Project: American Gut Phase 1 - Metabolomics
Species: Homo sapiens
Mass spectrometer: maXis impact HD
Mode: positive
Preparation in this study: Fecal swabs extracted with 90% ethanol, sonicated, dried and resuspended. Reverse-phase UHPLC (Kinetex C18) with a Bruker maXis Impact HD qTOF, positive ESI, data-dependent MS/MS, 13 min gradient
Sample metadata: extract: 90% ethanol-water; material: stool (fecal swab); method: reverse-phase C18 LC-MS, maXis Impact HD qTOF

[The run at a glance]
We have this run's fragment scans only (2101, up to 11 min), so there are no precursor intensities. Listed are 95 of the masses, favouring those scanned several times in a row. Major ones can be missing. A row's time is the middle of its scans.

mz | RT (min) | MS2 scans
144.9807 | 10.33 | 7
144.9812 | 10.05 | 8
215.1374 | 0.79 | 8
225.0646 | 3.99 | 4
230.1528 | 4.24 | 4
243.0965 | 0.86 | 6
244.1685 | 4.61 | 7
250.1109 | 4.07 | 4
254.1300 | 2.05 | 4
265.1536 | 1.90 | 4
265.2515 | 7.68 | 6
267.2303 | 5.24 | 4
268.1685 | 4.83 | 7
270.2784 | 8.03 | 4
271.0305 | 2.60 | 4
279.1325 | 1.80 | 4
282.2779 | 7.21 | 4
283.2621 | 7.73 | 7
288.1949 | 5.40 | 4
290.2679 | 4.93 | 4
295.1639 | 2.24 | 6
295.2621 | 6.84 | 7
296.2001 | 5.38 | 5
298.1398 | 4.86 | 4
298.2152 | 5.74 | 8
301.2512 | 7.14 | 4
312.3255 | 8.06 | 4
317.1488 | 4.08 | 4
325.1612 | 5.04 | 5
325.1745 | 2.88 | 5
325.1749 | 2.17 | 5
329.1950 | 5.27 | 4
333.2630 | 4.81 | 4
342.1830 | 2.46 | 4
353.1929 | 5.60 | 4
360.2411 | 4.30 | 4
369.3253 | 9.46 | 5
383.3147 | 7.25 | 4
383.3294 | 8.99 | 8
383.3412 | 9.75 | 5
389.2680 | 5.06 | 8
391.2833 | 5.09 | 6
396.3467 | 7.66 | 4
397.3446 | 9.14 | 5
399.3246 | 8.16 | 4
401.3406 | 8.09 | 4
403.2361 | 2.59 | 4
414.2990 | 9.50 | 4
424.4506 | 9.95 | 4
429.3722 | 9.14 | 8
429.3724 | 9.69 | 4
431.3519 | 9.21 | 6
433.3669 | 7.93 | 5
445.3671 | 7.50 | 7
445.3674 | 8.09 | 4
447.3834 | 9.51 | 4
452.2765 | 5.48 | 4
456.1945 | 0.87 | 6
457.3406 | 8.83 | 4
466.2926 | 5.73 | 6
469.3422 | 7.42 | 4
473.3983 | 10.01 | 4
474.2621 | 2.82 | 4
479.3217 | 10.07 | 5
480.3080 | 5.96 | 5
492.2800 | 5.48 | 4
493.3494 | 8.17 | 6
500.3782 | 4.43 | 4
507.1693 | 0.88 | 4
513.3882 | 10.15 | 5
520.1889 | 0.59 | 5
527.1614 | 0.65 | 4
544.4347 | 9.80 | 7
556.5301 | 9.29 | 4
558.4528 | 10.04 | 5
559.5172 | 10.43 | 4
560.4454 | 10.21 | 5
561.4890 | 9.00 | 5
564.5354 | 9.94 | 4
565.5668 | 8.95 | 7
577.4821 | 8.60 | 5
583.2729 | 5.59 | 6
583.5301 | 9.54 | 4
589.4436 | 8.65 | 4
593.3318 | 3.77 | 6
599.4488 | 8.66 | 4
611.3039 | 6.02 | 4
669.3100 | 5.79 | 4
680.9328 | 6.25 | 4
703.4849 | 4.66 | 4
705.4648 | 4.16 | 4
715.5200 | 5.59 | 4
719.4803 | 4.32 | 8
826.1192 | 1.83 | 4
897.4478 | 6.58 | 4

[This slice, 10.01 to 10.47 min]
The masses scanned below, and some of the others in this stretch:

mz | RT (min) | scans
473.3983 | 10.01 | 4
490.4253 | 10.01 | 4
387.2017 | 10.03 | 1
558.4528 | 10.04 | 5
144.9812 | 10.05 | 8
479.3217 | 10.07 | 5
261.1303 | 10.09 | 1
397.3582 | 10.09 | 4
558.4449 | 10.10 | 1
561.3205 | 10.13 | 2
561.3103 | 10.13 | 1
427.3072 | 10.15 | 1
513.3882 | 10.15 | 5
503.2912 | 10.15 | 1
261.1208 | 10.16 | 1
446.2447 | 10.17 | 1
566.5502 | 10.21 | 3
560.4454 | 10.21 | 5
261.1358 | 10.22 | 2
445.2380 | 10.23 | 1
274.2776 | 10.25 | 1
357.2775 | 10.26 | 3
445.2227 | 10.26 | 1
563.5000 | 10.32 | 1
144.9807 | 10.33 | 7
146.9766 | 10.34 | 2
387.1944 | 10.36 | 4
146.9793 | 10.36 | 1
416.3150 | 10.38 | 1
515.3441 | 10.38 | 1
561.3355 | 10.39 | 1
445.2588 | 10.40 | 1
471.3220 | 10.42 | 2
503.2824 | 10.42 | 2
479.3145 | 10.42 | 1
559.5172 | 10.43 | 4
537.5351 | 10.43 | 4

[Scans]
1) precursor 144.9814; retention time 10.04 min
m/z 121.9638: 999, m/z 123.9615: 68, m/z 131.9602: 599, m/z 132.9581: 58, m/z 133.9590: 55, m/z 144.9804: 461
Reads as inorganic or metal-containing ion.

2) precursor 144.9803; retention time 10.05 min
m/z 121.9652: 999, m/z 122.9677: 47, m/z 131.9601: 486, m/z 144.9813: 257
Reads as inorganic or metal-containing ion.

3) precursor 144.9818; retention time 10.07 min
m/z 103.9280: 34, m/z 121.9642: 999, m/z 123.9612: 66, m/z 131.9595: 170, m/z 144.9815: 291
Reads as inorganic or metal-containing ion.

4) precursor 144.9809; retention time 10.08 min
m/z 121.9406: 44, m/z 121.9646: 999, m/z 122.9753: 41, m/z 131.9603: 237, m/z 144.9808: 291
Ion formula C2H7ClO3P+; adduct and structure open. A better scan would help confirm this. Some main peaks are unassigned, so the spectrum may be mixed.

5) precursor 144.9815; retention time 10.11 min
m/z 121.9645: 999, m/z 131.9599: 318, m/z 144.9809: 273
Best ion formula, uncertain: C2H7ClO3P+. A better scan would help confirm this. Some main peaks are unassigned, so the spectrum may be mixed.

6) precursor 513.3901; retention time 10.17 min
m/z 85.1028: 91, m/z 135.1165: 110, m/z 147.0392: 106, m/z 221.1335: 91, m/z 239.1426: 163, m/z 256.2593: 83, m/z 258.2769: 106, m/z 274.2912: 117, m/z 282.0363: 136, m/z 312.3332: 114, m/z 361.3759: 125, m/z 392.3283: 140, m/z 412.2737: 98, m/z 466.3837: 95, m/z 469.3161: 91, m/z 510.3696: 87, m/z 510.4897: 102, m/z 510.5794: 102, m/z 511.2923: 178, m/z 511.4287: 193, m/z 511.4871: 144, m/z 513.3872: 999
Best ion formula, uncertain: C33H53O4+. A better scan would help confirm this.

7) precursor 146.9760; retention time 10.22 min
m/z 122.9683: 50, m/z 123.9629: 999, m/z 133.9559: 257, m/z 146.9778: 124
Reads as inorganic or metal-containing ion.

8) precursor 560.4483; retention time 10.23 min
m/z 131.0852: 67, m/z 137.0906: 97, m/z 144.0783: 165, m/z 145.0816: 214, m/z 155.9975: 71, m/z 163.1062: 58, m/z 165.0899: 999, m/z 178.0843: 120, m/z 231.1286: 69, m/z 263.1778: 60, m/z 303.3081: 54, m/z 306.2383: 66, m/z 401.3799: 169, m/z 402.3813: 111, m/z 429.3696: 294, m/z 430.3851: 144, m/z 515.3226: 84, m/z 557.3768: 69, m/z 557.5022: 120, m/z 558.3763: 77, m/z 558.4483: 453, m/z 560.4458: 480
Small ions: 165.0899 C10H13O2+, 163.1062 C6H15N2O3+. No confident formula. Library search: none.

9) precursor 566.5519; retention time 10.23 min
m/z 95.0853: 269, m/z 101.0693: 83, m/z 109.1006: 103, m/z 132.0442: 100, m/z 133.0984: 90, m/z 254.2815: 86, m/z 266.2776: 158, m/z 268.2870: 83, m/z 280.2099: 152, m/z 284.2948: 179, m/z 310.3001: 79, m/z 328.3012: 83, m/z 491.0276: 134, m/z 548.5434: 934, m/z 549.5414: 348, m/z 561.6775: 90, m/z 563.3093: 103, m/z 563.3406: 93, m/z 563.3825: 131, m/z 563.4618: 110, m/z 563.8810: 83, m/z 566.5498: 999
Small ions: 109.1006 C8H13+, 95.0853 C7H11+. No confident formula. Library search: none.

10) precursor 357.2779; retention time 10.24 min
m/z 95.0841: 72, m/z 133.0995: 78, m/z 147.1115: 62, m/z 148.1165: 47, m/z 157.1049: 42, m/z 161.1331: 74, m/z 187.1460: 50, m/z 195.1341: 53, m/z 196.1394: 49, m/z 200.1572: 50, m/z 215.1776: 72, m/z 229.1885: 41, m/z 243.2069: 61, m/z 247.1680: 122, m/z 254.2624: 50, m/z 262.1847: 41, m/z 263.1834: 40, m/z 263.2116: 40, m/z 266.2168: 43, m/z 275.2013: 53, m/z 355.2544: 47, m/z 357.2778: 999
Ion formula C24H37O2+; adduct and structure open.

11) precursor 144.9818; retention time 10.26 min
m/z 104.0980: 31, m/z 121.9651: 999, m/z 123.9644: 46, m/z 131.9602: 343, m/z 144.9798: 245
Reads as inorganic or metal-containing ion.

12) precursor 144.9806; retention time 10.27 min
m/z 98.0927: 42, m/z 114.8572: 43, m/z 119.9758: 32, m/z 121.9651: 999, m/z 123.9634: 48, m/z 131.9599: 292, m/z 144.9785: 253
Reads as inorganic or metal-containing ion.

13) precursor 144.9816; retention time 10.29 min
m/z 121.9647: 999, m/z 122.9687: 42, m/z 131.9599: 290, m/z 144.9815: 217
Reads as inorganic or metal-containing ion.

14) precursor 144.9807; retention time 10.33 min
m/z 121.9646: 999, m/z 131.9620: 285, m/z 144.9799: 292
Reads as inorganic or metal-containing ion.

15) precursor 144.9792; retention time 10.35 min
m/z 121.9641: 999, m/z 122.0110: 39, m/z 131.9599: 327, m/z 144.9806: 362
Reads as inorganic or metal-containing ion. A better scan would help confirm this.

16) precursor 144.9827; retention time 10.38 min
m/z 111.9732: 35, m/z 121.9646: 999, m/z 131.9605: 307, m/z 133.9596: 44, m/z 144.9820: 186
Best ion formula, uncertain: C5H2N2NaS+. A better scan would help confirm this. Some main peaks are unassigned, so the spectrum may be mixed.

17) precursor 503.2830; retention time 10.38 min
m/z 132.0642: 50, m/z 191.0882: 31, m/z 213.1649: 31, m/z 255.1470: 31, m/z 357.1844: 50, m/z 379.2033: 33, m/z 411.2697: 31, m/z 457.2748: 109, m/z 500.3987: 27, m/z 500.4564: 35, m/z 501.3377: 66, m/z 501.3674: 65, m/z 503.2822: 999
Precursor loses CH2O2 to 457.2748. Small ions: 132.0642 C5H10NO3+. No confident formula. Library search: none.

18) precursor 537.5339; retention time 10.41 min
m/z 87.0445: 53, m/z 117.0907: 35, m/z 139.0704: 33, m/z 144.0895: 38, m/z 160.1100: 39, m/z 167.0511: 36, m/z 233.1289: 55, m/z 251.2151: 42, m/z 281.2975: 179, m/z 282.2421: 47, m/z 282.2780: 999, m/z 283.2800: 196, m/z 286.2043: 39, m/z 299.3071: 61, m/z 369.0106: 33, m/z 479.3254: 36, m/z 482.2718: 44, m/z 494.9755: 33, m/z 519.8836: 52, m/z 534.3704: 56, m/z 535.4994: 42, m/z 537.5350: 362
[M+H]+ of C34H68N2O2; a weak lead is N-[2-(hexadecanoylamino)ethyl]hexadecanamide, CCCCCCCCCCCCCCCC(=O)NCCNC(=O)CCCCCCCCCCCCCCC or something close to it. Class: Fatty Acyls.
Fragment ions:
  537.5350 precursor
  282.2780 C18H36NO+

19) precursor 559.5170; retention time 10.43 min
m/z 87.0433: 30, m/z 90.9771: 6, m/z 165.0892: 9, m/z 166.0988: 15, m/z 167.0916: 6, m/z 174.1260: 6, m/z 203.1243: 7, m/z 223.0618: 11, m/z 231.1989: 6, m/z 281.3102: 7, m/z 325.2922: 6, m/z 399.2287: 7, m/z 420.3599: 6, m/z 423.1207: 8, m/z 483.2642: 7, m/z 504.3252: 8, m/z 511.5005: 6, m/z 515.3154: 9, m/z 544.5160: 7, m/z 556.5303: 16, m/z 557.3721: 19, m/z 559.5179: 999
Elutes with scan 18, and together they fit one molecule, C34H68N2O2, as [M+H]+ there and [M+Na]+ here. From this scan alone: Small ions: 174.1260 C12H16N+, 167.0916 C7H11N4O+, 87.0433 C4H7O2+. No confident formula. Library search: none.

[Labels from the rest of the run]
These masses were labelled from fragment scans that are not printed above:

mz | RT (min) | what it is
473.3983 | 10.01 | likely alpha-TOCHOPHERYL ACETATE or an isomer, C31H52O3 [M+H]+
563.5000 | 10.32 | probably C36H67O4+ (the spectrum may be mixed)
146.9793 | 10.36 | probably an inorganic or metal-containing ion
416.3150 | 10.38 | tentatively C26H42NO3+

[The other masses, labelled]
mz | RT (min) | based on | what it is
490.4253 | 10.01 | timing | probably [M+NH4]+ of the molecule that gives 473.3983 (likely alpha-TOCHOPHERYL ACETATE or an isomer)
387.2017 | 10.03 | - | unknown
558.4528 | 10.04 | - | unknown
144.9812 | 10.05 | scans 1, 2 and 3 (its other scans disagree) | probably an inorganic or metal-containing ion
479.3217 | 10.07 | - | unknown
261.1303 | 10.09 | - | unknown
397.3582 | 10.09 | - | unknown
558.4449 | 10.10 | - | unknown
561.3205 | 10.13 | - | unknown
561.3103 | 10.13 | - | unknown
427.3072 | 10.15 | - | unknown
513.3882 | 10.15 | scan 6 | tentatively C33H53O4+
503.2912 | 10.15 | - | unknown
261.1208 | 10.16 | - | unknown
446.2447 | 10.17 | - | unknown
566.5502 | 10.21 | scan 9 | unknown
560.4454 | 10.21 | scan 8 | unknown
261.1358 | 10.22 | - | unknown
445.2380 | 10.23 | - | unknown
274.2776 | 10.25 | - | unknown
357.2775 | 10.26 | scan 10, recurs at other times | probably C24H37O2+ (perhaps background, or a peak's tail)
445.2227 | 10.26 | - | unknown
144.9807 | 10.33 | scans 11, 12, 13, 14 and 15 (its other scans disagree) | probably an inorganic or metal-containing ion
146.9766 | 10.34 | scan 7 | probably an inorganic or metal-containing ion
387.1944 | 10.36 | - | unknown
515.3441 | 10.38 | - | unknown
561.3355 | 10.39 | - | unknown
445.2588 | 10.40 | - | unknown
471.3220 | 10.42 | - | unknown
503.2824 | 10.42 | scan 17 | unknown
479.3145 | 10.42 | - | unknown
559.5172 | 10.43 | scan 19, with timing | probably [M+Na]+ of the molecule that gives 537.5351 (tentatively N-[2-(hexadecanoylamino)ethyl]hexadecanamide or an isomer), usually a lab contaminant
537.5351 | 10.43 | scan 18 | tentatively N-[2-(hexadecanoylamino)ethyl]hexadecanamide or an isomer, C34H68N2O2 [M+H]+, usually a lab contaminant

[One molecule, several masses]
- At 10.01 min, 2 masses probably come from one molecule, likely alpha-TOCHOPHERYL ACETATE or an isomer (C31H52O3): 473.3983 [M+H]+ and 490.4253 [M+NH4]+.
- At 10.43 min, 2 masses probably come from one molecule, tentatively N-[2-(hexadecanoylamino)ethyl]hexadecanamide or an isomer (C34H68N2O2), usually a lab contaminant: 537.5351 [M+H]+ and 559.5172 [M+Na]+.